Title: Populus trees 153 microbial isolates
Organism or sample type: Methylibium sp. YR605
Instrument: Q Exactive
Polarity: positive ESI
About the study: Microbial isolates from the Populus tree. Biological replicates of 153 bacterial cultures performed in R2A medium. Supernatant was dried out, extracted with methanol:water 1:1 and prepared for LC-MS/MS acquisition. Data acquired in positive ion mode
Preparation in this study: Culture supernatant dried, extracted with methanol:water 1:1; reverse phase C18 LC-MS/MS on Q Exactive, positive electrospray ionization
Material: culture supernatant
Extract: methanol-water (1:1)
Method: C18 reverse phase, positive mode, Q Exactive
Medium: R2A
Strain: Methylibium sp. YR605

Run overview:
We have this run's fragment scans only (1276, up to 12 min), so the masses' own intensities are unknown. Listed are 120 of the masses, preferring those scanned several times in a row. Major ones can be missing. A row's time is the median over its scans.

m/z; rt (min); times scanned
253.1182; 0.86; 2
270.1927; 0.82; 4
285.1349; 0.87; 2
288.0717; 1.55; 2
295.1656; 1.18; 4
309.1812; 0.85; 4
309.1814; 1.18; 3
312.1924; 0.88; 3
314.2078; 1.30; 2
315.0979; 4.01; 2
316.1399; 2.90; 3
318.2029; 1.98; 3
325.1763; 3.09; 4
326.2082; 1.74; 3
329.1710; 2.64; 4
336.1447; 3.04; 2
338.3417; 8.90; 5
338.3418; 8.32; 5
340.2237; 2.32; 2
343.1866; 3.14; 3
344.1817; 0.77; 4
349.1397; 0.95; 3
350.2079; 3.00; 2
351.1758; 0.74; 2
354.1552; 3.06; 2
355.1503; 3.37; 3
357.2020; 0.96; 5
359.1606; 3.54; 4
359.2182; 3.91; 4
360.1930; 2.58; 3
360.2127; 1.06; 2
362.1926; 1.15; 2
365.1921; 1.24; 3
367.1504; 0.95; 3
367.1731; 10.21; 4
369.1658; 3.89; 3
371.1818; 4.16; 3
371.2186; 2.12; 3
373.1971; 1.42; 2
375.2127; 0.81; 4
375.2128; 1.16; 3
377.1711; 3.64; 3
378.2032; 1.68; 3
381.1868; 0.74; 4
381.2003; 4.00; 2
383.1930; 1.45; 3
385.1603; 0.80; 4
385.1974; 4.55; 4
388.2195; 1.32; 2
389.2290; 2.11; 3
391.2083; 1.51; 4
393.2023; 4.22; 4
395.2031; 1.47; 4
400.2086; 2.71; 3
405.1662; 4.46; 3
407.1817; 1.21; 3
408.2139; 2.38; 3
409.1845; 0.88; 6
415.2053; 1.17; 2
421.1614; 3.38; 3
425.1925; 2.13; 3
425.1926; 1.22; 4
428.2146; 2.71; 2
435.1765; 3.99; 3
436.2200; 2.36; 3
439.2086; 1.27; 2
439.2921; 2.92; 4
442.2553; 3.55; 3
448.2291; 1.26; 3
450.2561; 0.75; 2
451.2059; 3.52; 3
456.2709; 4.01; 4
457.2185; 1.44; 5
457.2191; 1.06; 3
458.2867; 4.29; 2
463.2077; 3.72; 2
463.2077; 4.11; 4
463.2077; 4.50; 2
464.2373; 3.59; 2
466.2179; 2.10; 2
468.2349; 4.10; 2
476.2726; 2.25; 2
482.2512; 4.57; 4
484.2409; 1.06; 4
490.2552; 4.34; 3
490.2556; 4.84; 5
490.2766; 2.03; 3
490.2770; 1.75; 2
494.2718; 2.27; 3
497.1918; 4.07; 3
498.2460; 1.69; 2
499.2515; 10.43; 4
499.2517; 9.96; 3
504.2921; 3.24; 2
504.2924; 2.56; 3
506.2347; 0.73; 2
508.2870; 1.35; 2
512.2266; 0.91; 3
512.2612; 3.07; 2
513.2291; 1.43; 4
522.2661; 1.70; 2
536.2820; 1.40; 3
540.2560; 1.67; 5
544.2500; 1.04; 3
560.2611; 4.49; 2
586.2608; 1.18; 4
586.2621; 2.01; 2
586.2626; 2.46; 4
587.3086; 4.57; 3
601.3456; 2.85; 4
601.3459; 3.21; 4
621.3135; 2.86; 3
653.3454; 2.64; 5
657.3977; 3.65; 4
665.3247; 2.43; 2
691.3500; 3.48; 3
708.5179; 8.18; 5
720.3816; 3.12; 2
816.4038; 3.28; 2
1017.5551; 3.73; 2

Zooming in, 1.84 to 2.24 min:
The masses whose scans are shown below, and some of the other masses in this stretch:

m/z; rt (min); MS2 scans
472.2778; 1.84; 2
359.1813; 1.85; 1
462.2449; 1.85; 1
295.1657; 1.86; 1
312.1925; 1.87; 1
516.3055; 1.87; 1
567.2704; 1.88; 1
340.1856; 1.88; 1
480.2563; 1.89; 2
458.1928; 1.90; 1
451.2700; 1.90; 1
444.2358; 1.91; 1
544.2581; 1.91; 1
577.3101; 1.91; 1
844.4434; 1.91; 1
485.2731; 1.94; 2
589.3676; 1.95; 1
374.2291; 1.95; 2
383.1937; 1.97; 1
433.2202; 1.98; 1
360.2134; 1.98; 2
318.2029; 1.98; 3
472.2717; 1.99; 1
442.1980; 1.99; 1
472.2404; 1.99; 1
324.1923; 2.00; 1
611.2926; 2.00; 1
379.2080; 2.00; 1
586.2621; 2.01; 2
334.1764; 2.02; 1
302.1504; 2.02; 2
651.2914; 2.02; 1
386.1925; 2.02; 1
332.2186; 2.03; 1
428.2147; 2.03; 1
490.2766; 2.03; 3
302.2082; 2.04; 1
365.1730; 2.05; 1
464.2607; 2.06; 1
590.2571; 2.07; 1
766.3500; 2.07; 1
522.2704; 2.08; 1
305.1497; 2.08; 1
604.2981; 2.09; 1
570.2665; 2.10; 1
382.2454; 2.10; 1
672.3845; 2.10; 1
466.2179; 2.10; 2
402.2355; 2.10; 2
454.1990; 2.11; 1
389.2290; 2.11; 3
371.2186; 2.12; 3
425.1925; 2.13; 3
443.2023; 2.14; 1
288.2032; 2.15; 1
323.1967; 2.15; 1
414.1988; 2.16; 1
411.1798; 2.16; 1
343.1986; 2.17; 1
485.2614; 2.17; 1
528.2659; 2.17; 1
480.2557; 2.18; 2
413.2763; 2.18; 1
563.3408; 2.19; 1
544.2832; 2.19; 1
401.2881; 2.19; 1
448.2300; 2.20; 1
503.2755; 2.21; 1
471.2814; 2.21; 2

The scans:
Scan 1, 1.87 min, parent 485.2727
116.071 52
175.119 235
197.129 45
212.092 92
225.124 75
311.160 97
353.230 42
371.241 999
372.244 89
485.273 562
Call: Best ion formula, uncertain: C21H37N6O7+.
Peak assignments: 116.071 = C5H10NO2+; 175.119 = C6H15N4O2+; 197.129 = C10H17N2O2+; 212.092 = C10H14NO4+; 225.124 = C11H17N2O3+; 311.160 = C15H23N2O5+ (C6H14N4O2 lost); 353.230 = C16H29N6O3+ (C5H8O4 lost); 371.241 = C16H31N6O4+ (C5H6O3 lost); 485.273 = precursor

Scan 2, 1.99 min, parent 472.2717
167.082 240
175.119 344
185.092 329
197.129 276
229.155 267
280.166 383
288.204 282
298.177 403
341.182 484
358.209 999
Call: By mass alone: 167.082 C8H11N2O2+. Formula: undetermined. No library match.

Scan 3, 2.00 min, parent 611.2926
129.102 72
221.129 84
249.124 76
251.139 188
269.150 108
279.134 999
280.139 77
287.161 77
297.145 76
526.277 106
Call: Formula: undetermined. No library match.

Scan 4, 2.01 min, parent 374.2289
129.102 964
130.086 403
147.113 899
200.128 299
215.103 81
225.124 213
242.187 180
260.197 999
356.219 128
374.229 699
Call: Likely formula C17H31N3O6 ([M+H]+, ion C17H32N3O6+).
Peak assignments: 130.086 = C6H12NO2+; 147.113 = C6H15N2O2+; 200.128 = C10H18NO3+ (C7H14N2O3 lost); 215.103 = C9H15N2O4+ (C8H17NO2 lost); 225.124 = C11H17N2O3+ (C6H15NO3 lost); 242.187 = C12H24N3O2+ (C5H8O4 lost); 260.197 = C12H26N3O3+ (C5H6O3 lost); 356.219 = C17H30N3O5+ (H2O lost); 374.229 = precursor

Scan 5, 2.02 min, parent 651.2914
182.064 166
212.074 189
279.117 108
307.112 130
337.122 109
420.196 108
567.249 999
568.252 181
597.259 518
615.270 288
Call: Likely formula C27H46N4O12S ([M+H]+, ion C27H47N4O12S+).
Peak assignments: 182.064 = C9H12NOS+; 212.074 = C10H14NO2S+; 597.259 = C27H41N4O9S+ (3 H2O lost); 615.270 = C27H43N4O10S+ (2 H2O lost)

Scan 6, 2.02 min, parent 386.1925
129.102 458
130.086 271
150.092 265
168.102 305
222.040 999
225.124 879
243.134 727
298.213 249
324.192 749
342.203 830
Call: Likely formula C17H27N3O7 ([M+H]+, ion C17H28N3O7+).
Peak assignments: 130.086 = C6H12NO2+; 150.092 = C9H12NO+; 168.102 = C9H14NO2+; 225.124 = C11H17N2O3+ (C6H11NO4 lost); 243.134 = C11H19N2O4+ (C6H9NO3 lost); 298.213 = C15H28N3O3+ (C2O4 lost); 324.192 = C16H26N3O4+ (CH2O3 lost); 342.203 = C16H28N3O5+ (CO2 lost)

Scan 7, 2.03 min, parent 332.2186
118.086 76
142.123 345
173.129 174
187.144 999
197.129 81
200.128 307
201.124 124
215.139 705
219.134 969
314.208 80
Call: Likely formula C15H29N3O5 ([M+H]+, ion C15H30N3O5+).
Peak assignments: 118.086 = C5H12NO2+; 142.123 = C8H16NO+ (C7H14N2O4 lost); 173.129 = C8H17N2O2+ (C7H13NO3 lost); 187.144 = C9H19N2O2+ (C6H11NO3 lost); 197.129 = C10H17N2O2+ (C5H13NO3 lost); 200.128 = C10H18NO3+ (C5H12N2O2 lost); 201.124 = C9H17N2O3+ (C6H13NO2 lost); 215.139 = C10H19N2O3+ (C5H11NO2 lost); 219.134 = C9H19N2O4+ (C6H11NO lost); 314.208 = C15H28N3O4+ (H2O lost)
Candidates for C15H29N3O5 [M+H]+, with the chance of each: 0.18 Leu-Thr-Val, CC(C)CC(N)C(=O)NC(C(=O)NC(C(=O)O)C(C)C)C(C)O; 0.09 Ile-Thr-Val, CCC(C)C(N)C(=O)NC(C(=O)NC(C(=O)O)C(C)C)C(C)O; 0.73 not listed

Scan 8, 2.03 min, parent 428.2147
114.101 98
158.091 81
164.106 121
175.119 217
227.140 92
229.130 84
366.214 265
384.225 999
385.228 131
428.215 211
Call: Best ion formula, uncertain: C21H31N3NaO5+. This ion alone may not settle the call.
Peak assignments: 227.140 = C11H19N2O3+; 384.225 = C20H31N3NaO3+ (CO2 lost); 428.215 = precursor

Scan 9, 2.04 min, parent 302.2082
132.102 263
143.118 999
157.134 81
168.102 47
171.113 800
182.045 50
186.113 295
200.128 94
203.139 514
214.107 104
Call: Likely formula C14H27N3O4 ([M+H]+, ion C14H28N3O4+).
Peak assignments: 132.102 = C6H14NO2+ (C8H14N2O2 lost); 143.118 = C7H15N2O+ (C7H13NO3 lost); 157.134 = C8H17N2O+ (C6H11NO3 lost); 168.102 = C9H14NO2+ (C5H14N2O2 lost); 171.113 = C8H15N2O2+ (C6H13NO2 lost); 186.113 = C9H16NO3+ (C5H12N2O lost); 200.128 = C10H18NO3+ (C4H10N2O lost); 203.139 = C9H19N2O3+ (C5H9NO lost); 214.107 = C10H16NO4+ (C4H12N2 lost)
Candidates for C14H27N3O4 [M+H]+, with the chance of each: 0.12 Val-Ala-Ile, CCC(C)C(NC(=O)C(C)NC(=O)C(N)C(C)C)C(=O)O; 0.09 Val-Ala-Leu, CC(C)CC(NC(=O)C(C)NC(=O)C(N)C(C)C)C(=O)O; 0.79 not listed

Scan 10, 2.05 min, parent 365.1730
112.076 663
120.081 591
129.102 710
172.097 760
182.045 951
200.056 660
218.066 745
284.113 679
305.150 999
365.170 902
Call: Best ion formula, uncertain: C18H25N2O6+.
Peak assignments: 112.076 = C6H10NO+; 172.097 = C8H14NO3+ (C10H11NO3 lost); 182.045 = C8H8NO4+ (C10H17NO2 lost); 200.056 = C8H10NO5+ (C10H15NO lost); 218.066 = C8H12NO6+ (C10H13N lost); 284.113 = C13H18NO6+ (C5H7N lost); 305.150 = C16H21N2O4+ (C2H4O2 lost); 365.170 = precursor

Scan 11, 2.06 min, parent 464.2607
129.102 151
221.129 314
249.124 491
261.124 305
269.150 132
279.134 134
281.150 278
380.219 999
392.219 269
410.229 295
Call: Losses from the precursor: 3 H2O to 410.229. Formula: undetermined. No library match.

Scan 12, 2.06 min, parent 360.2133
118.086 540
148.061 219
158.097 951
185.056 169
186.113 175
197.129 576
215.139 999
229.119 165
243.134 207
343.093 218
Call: Likely formula C16H29N3O6 ([M+H]+, ion C16H30N3O6+).
Peak assignments: 118.086 = C5H12NO2+; 148.061 = C5H10NO4+; 158.097 = C11H12N+; 185.056 = C7H9N2O4+ (C9H21NO2 lost); 186.113 = C9H16NO3+ (C7H14N2O3 lost); 197.129 = C10H17N2O2+ (C6H13NO4 lost); 215.139 = C10H19N2O3+ (C6H11NO3 lost); 229.119 = C10H17N2O4+ (C6H13NO2 lost); 243.134 = C11H19N2O4+ (C5H11NO2 lost)

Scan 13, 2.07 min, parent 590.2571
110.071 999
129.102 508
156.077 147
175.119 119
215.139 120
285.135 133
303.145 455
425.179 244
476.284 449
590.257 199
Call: Likely formula C26H35N7O9 ([M+H]+, ion C26H36N7O9+). Likely class: Polypeptides.
Peak assignments: 110.071 = C5H8N3+; 156.077 = C6H10N3O2+; 175.119 = C6H15N4O2+; 215.139 = C10H19N2O3+; 303.145 = C15H19N4O3+; 425.179 = C17H25N6O7+ (C9H11NO2 lost); 590.257 = precursor
Candidates for C26H35N7O9 [M+H]+, with the chance of each: 0.21 CC(NC(=O)C(CO)NC(=O)C(N)CCC(=O)O)C(=O)NC(Cc1cnc[nH]1)C(=O)NC(Cc1ccccc1)C(=O)O (in silico); 0.79 not listed

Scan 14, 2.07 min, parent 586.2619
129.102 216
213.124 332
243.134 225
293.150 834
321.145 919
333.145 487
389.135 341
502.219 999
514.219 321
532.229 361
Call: Losses from the precursor: 3 H2O to 532.229. Formula: undetermined. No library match.

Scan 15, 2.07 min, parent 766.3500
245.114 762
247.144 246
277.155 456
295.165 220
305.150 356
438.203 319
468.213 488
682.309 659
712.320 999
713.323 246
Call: Losses from the precursor: 3 H2O to 712.320. Formula: undetermined. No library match.

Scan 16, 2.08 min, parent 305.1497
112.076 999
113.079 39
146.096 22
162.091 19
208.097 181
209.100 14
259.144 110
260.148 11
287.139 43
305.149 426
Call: Ion formula C16H21N2O4+; adduct and structure open. Likely class: Carboxylic acids and derivatives. Possibly formed in the source.
Peak assignments: 112.076 = C6H10NO+ (C10H11NO3 lost); 208.097 = C11H14NO3+ (C5H7NO lost); 259.144 = C15H19N2O2+ (CH2O2 lost); 287.139 = C16H19N2O3+ (H2O lost); 305.149 = precursor

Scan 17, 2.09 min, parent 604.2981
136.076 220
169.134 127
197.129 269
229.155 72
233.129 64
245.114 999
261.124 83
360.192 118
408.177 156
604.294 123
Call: Likely formula C29H41N5O9 ([M+H]+, ion C29H42N5O9+). Likely class: Polypeptides.
Peak assignments: 136.076 = C8H10NO+; 169.134 = C9H17N2O+; 197.129 = C10H17N2O2+; 229.155 = C11H21N2O3+; 233.129 = C13H17N2O2+; 245.114 = C10H17N2O5+; 261.124 = C14H17N2O3+; 360.192 = C19H26N3O4+; 408.177 = C19H26N3O7+ (C10H16N2O2 lost); 604.294 = precursor
Candidates for C29H41N5O9 [M+H]+, with the chance of each: 0.22 CC(C)C(N)C(=O)N1CCCC1C(=O)NC(Cc1ccc(O)cc1)C(=O)N1CCCC1C(=O)NC(CCC(=O)O)C(=O)O (in silico); 0.78 not listed

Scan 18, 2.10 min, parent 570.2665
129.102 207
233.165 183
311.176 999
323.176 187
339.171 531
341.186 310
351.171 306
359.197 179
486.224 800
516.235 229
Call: Losses from the precursor: 3 H2O to 516.235. Ranked ion formulas (unconfirmed): C27H44N3O6S2+, score 0.26. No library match.

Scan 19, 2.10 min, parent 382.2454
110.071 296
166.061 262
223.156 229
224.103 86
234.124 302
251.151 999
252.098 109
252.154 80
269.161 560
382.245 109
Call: [M+H]+ of C18H31N5O4; a weak lead is CCC(C)C(N)C(=O)NC(Cc1cnc[nH]1)C(=O)NC(CC(C)C)C(=O)O or something close to it. Likely class: Polypeptides.
Peak assignments: 110.071 = C5H8N3+; 166.061 = C7H8N3O2+; 223.156 = C11H19N4O+ (C7H13NO3 lost); 224.103 = C10H14N3O3+ (C8H18N2O lost); 234.124 = C12H16N3O2+ (C6H16N2O2 lost); 251.151 = C12H19N4O2+ (C6H13NO2 lost); 252.098 = C11H14N3O4+ (C7H18N2 lost); 269.161 = C12H21N4O3+ (C6H11NO lost); 382.245 = precursor

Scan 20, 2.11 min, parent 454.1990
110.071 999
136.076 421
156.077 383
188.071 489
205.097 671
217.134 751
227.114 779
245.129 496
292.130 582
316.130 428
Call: Likely formula C24H27N3O6 ([M+H]+, ion C24H28N3O6+). This scan alone may not settle the call.
Peak assignments: 110.071 = C5H8N3+; 136.076 = C8H10NO+; 156.077 = C6H10N3O2+; 188.071 = C11H10NO2+; 205.097 = C11H13N2O2+; 217.134 = C13H17N2O+; 245.129 = C14H17N2O2+; 292.130 = C14H18N3O4+ (C10H10O2 lost); 316.130 = C16H18N3O4+ (C8H10O2 lost)

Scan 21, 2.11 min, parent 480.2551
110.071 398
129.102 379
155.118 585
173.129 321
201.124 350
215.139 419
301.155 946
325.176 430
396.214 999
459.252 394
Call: Likely formula C20H37N3O10 ([M+H]+, ion C20H38N3O10+). This scan alone may not settle the call.
Peak assignments: 110.071 = C5H8N3+; 155.118 = C8H15N2O+; 173.129 = C8H17N2O2+; 201.124 = C9H17N2O3+; 215.139 = C10H19N2O3+; 301.155 = C17H21N2O3+; 396.214 = C19H30N3O6+

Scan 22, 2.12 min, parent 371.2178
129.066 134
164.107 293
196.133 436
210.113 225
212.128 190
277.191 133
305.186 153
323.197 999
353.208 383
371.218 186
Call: Ion formula C18H31N2O6+; adduct and structure open.
Peak assignments: 129.066 = C5H9N2O2+; 164.107 = C10H14NO+; 196.133 = C11H18NO2+ (C7H13NO4 lost); 210.113 = C11H16NO3+ (C7H15NO3 lost); 212.128 = C11H18NO3+ (C7H13NO3 lost); 277.191 = C16H25N2O2+ (C2H6O4 lost); 305.186 = C17H25N2O3+; 323.197 = C17H27N2O4+ (CH4O2 lost); 353.208 = C18H29N2O5+ (H2O lost); 371.218 = precursor

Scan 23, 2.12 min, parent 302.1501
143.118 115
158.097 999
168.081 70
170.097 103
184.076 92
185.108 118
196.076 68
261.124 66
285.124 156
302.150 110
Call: Likely formula C16H19N3O3 ([M+H]+, ion C16H20N3O3+).
Peak assignments: 143.118 = C7H15N2O+ (C9H5NO2 lost); 158.097 = C11H12N+ (C5H8N2O3 lost); 168.081 = C12H10N+ (C4H10N2O3 lost); 170.097 = C12H12N+ (C4H8N2O3 lost); 184.076 = C12H10NO+ (C4H10N2O2 lost); 185.108 = C12H13N2+ (C4H7NO3 lost); 196.076 = C13H10NO+ (C3H10N2O2 lost); 261.124 = C14H17N2O3+ (C2H3N lost); 285.124 = C16H17N2O3+ (NH3 lost); 302.150 = precursor
Candidates for C16H19N3O3 [M+H]+, with the chance of each: 0.16 CC(NC(=O)C1Cc2c([nH]c3ccccc23)C(C)N1)C(=O)O (in silico); 0.84 not listed

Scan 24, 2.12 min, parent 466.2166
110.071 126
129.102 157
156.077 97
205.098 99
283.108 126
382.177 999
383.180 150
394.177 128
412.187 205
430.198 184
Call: Likely formula C22H31N3O8 ([M+H]+, ion C22H32N3O8+).
Peak assignments: 110.071 = C5H8N3+; 156.077 = C6H10N3O2+; 205.098 = C11H13N2O2+; 382.177 = C21H24N3O4+; 394.177 = C22H24N3O4+; 412.187 = C22H26N3O5+ (3 H2O lost); 430.198 = C22H28N3O6+ (2 H2O lost)

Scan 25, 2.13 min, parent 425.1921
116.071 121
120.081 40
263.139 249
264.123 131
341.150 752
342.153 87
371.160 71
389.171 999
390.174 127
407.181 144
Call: Likely formula C20H28N2O8 ([M+H]+, ion C20H29N2O8+). Likely class: Carboxylic acids and derivatives.
Peak assignments: 116.071 = C5H10NO2+; 263.139 = C14H19N2O3+ (C6H10O5 lost); 264.123 = C14H18NO4+ (C6H11NO4 lost); 341.150 = C19H21N2O4+; 371.160 = C20H23N2O5+ (3 H2O lost); 389.171 = C20H25N2O6+ (2 H2O lost); 407.181 = C20H27N2O7+ (H2O lost)
Candidates for C20H28N2O8 [M+H]+, with the chance of each: 0.16 O=C(CNC(Cc1ccccc1)C(=O)N1CCCC1C(=O)O)C(O)C(O)C(O)CO (in silico); 0.03 O=C(O)C1CCCN1C(=O)C(Cc1ccccc1)NCC1(O)OC(CO)C(O)C1O (in silico); 0.81 not listed

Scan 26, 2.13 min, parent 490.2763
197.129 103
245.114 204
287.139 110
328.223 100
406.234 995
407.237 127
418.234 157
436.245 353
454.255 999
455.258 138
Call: Best ion formula, uncertain: C22H40N3O9+. This scan alone may not settle the call.
Peak assignments: 197.129 = C10H17N2O2+; 245.114 = C10H17N2O5+; 328.223 = C16H30N3O4+ (C6H10O5 lost); 406.234 = C21H32N3O5+; 418.234 = C22H32N3O5+; 436.245 = C22H34N3O6+ (3 H2O lost); 454.255 = C22H36N3O7+ (2 H2O lost)

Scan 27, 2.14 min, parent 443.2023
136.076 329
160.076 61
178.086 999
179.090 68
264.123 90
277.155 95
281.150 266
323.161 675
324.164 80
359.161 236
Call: Likely formula C20H30N2O9 ([M+H]+, ion C20H31N2O9+).
Peak assignments: 136.076 = C8H10NO+; 160.076 = C10H10NO+; 178.086 = C10H12NO2+; 264.123 = C14H18NO4+ (C6H13NO5 lost); 277.155 = C15H21N2O3+ (C5H10O6 lost); 281.150 = C14H21N2O4+ (C6H10O5 lost); 323.161 = C16H23N2O5+ (C4H8O4 lost); 359.161 = C19H23N2O5+

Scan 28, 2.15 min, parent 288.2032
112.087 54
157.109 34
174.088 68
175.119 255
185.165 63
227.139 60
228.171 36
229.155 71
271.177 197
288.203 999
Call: Ion formula C12H26N5O3+; adduct and structure open. Likely class: Carboxylic acids and derivatives.
Peak assignments: 112.087 = C5H10N3+ (C7H16N2O3 lost); 157.109 = C6H13N4O+ (C6H13NO2 lost); 174.088 = C6H12N3O3+ (C6H14N2 lost); 175.119 = C6H15N4O2+ (C6H11NO lost); 185.165 = C10H21N2O+ (C2H5N3O2 lost); 227.139 = C11H19N2O3+ (CH7N3 lost); 228.171 = C11H22N3O2+ (CH4N2O lost); 229.155 = C11H21N2O3+ (CH5N3 lost); 271.177 = C12H23N4O3+ (NH3 lost); 288.203 = precursor

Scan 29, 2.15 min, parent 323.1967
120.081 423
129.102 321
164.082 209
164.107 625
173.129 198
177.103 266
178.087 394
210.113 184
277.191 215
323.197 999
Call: Best ion formula, uncertain: C17H27N2O4+.
Peak assignments: 164.107 = C10H14NO+ (C7H13NO3 lost); 173.129 = C8H17N2O2+ (C9H10O2 lost); 177.103 = C10H13N2O+ (C7H14O3 lost); 178.087 = C10H12NO2+ (C7H15NO2 lost); 210.113 = C11H16NO3+ (C6H11NO lost); 277.191 = C16H25N2O2+ (CH2O2 lost); 323.197 = precursor

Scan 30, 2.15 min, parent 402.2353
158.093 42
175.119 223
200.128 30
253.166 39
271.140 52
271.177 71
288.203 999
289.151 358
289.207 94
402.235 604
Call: Best ion formula, uncertain: C17H32N5O6+.
Peak assignments: 158.093 = C6H12N3O2+; 175.119 = C6H15N4O2+; 271.140 = C11H19N4O4+ (C6H13NO2 lost); 271.177 = C12H23N4O3+ (C5H9NO3 lost); 288.203 = C12H26N5O3+ (C5H6O3 lost); 289.151 = C11H21N4O5+ (C6H11NO lost); 402.235 = precursor

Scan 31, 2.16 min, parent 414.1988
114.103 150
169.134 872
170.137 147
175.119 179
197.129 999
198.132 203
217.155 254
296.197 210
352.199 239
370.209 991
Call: Best ion formula, uncertain: C20H29N3NaO5+. This ion alone may not settle the call.
Peak assignments: 114.103 = C5H12N3+; 169.134 = C9H17N2O+; 197.129 = C10H17N2O2+; 217.155 = C10H21N2O3+ (C10H8NNaO2 lost); 296.197 = C15H26N3O3+ (C5H3NaO2 lost); 352.199 = C19H27N3NaO2+ (CH2O3 lost); 370.209 = C19H29N3NaO3+ (CO2 lost)

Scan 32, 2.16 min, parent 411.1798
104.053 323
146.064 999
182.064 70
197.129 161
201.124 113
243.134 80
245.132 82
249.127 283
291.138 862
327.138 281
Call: Likely formula C16H30N2O8S ([M+H]+, ion C16H31N2O8S+).
Peak assignments: 104.053 = C4H10NS+; 146.064 = C6H12NOS+; 182.064 = C9H12NOS+; 197.129 = C10H17N2O2+; 201.124 = C9H17N2O3+; 243.134 = C11H19N2O4+ (C5H12O4S lost); 245.132 = C11H21N2O2S+ (C5H10O6 lost); 249.127 = C10H21N2O3S+ (C6H10O5 lost); 291.138 = C12H23N2O4S+ (C4H8O4 lost); 327.138 = C15H23N2O4S+

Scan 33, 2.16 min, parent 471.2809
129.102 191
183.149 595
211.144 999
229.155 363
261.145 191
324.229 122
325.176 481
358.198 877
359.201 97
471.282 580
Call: Likely formula C22H38N4O7 ([M+H]+, ion C22H39N4O7+). Likely class: Polypeptides.
Peak assignments: 183.149 = C10H19N2O+; 211.144 = C11H19N2O2+; 229.155 = C11H21N2O3+; 261.145 = C11H21N2O5+; 324.229 = C17H30N3O3+ (C5H9NO4 lost); 325.176 = C16H25N2O5+ (C6H14N2O2 lost); 358.198 = C16H28N3O6+ (C6H11NO lost); 471.282 = precursor

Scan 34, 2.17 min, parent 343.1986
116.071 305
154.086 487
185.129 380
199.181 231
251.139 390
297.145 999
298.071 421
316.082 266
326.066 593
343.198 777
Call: Best ion formula, uncertain: C15H27N4O5+. This scan alone may not settle the call.
Peak assignments: 116.071 = C5H10NO2+; 154.086 = C8H12NO2+ (C7H15N3O3 lost); 185.129 = C9H17N2O2+ (C6H10N2O3 lost); 199.181 = C11H23N2O+ (C4H4N2O4 lost); 251.139 = C13H19N2O3+ (C2H8N2O2 lost); 297.145 = C14H21N2O5+ (CH6N2 lost); 343.198 = precursor

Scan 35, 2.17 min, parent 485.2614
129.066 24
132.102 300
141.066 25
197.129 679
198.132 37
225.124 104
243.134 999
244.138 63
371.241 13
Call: Ion formula C22H37N4O8+; adduct and structure open.
Peak assignments: 132.102 = C6H14NO2+; 197.129 = C10H17N2O2+; 225.124 = C11H17N2O3+; 243.134 = C11H19N2O4+

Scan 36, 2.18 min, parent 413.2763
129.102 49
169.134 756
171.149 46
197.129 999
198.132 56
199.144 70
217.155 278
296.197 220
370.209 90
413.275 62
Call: Likely formula C20H36N4O5 ([M+H]+, ion C20H37N4O5+). Likely class: Polypeptides.
Peak assignments: 169.134 = C9H17N2O+; 171.149 = C9H19N2O+; 197.129 = C10H17N2O2+; 199.144 = C10H19N2O2+; 217.155 = C10H21N2O3+ (C10H16N2O2 lost); 296.197 = C15H26N3O3+ (C5H11NO2 lost); 413.275 = precursor
Candidates for C20H36N4O5 [M+H]+, with the chance of each: 0.19 CC(C)C(NC(=O)C(NC(=O)C(NC(=O)C1CCCN1)C(C)C)C(C)C)C(=O)O (in silico); 0.81 not listed

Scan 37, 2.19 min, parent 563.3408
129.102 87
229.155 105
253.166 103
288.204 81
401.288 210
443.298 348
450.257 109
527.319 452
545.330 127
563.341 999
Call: Likely formula C24H46N6O9 ([M+H]+, ion C24H47N6O9+).
Peak assignments: 229.155 = C11H21N2O3+; 253.166 = C12H21N4O2+; 288.204 = C12H26N5O3+; 401.288 = C18H37N6O4+ (C6H10O5 lost); 450.257 = C18H36N5O8+ (C6H11NO lost); 527.319 = C24H43N6O7+ (2 H2O lost); 545.330 = C24H45N6O8+ (H2O lost); 563.341 = precursor

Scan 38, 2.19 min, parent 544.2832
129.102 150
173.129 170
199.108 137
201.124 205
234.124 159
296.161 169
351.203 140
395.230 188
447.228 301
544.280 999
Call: Likely formula C24H41N5O7S ([M+H]+, ion C24H42N5O7S+). Likely class: Polypeptides.
Peak assignments: 173.129 = C8H17N2O2+; 199.108 = C9H15N2O3+; 201.124 = C9H17N2O3+; 234.124 = C12H16N3O2+; 296.161 = C14H22N3O4+; 351.203 = C17H27N4O4+ (C7H15NO3S lost); 395.230 = C19H31N4O5+ (C5H11NO2S lost); 447.228 = C19H35N4O6S+ (C5H7NO lost); 544.280 = precursor
Candidates for C24H41N5O7S [M+H]+, with the chance of each: 0.16 CSCCC(NC(=O)C(NC(=O)C(NC(=O)C1CCCN1C(=O)C1CCCN1)C(C)O)C(C)C)C(=O)O (in silico); 0.84 not listed

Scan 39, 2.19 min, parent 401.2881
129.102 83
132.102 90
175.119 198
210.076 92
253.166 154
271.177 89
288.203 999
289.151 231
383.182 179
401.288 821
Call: Likely formula C18H36N6O4 ([M+H]+, ion C18H37N6O4+).
Peak assignments: 132.102 = C6H14NO2+; 175.119 = C6H15N4O2+; 210.076 = C10H12NO4+; 253.166 = C12H21N4O2+ (C6H16N2O2 lost); 271.177 = C12H23N4O3+ (C6H14N2O lost); 288.203 = C12H26N5O3+ (C6H11NO lost); 401.288 = precursor

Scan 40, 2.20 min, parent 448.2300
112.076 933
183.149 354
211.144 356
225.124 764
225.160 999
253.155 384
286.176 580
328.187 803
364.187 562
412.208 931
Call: Likely formula C19H33N3O9 ([M+H]+, ion C19H34N3O9+).
Peak assignments: 112.076 = C6H10NO+; 183.149 = C10H19N2O+; 211.144 = C11H19N2O2+; 225.124 = C11H17N2O3+; 225.160 = C12H21N2O2+; 253.155 = C13H21N2O3+ (C6H13NO6 lost); 286.176 = C13H24N3O4+ (C6H10O5 lost); 328.187 = C15H26N3O5+ (C4H8O4 lost); 364.187 = C18H26N3O5+; 412.208 = C19H30N3O7+ (2 H2O lost)

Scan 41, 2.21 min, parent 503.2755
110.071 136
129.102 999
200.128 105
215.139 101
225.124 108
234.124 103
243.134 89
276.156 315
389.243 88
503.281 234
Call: By mass alone: 110.071 C5H8N3+. Formula: undetermined. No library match.

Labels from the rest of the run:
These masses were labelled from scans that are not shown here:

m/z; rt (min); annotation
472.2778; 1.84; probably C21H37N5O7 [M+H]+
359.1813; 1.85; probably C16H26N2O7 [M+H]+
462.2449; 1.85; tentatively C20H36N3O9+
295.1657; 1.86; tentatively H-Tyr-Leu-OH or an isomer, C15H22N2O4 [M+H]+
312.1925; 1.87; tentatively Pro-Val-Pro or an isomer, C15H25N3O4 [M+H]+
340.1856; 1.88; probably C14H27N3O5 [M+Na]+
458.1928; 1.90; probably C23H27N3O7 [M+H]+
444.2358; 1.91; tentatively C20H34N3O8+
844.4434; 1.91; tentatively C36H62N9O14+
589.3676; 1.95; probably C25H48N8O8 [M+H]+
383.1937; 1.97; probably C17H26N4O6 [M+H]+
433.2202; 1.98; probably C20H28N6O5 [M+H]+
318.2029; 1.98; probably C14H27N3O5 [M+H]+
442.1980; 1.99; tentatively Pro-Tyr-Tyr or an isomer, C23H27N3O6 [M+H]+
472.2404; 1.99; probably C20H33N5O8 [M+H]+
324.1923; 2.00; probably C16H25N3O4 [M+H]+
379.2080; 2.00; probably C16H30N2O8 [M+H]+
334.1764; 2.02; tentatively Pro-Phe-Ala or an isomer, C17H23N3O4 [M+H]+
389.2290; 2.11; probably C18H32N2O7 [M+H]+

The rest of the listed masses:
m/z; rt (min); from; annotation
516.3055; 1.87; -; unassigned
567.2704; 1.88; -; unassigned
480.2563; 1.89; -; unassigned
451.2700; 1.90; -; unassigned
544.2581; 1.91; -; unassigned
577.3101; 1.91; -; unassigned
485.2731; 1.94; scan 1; tentatively C21H37N6O7+
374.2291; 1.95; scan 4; probably C17H31N3O6 [M+H]+
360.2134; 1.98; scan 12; probably C16H29N3O6 [M+H]+
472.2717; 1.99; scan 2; unassigned
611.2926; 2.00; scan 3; unassigned
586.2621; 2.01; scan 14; unassigned
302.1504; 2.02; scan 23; probably C16H19N3O3 [M+H]+
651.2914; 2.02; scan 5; probably C27H46N4O12S [M+H]+
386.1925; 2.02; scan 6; probably C17H27N3O7 [M+H]+
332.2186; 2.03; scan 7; probably C15H29N3O5 [M+H]+
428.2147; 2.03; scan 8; tentatively C21H31N3NaO5+
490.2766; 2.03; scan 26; tentatively C22H40N3O9+
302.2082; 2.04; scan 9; probably C14H27N3O4 [M+H]+
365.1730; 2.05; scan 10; tentatively C18H25N2O6+
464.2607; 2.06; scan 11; unassigned
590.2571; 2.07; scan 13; probably C26H35N7O9 [M+H]+
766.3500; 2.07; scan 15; unassigned
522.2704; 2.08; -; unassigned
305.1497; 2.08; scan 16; C16H21N2O4+
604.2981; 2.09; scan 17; probably C29H41N5O9 [M+H]+
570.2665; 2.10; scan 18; unassigned
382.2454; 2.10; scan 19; tentatively CCC(C)C(N)C(=O)NC(Cc1cnc[nH]1)C(=O)NC(CC(C)C)C(=O)O or an isomer, C18H31N5O4 [M+H]+
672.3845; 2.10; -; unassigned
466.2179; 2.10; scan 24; probably C22H31N3O8 [M+H]+
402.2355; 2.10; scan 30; tentatively C17H32N5O6+
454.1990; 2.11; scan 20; probably C24H27N3O6 [M+H]+
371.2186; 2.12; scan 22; C18H31N2O6+
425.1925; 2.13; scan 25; probably C20H28N2O8 [M+H]+
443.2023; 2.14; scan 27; probably C20H30N2O9 [M+H]+
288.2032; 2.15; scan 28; C12H26N5O3+
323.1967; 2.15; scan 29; tentatively C17H27N2O4+
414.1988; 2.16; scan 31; tentatively C20H29N3NaO5+
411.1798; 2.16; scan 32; probably C16H30N2O8S [M+H]+
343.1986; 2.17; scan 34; tentatively C15H27N4O5+
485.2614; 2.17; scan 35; C22H37N4O8+
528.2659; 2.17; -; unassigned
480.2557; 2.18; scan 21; probably C20H37N3O10 [M+H]+
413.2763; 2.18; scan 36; probably C20H36N4O5 [M+H]+
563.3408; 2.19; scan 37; probably C24H46N6O9 [M+H]+
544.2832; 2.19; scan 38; probably C24H41N5O7S [M+H]+
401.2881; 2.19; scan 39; probably C18H36N6O4 [M+H]+
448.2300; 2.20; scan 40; probably C19H33N3O9 [M+H]+
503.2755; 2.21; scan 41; unassigned
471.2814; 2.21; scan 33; probably C22H38N4O7 [M+H]+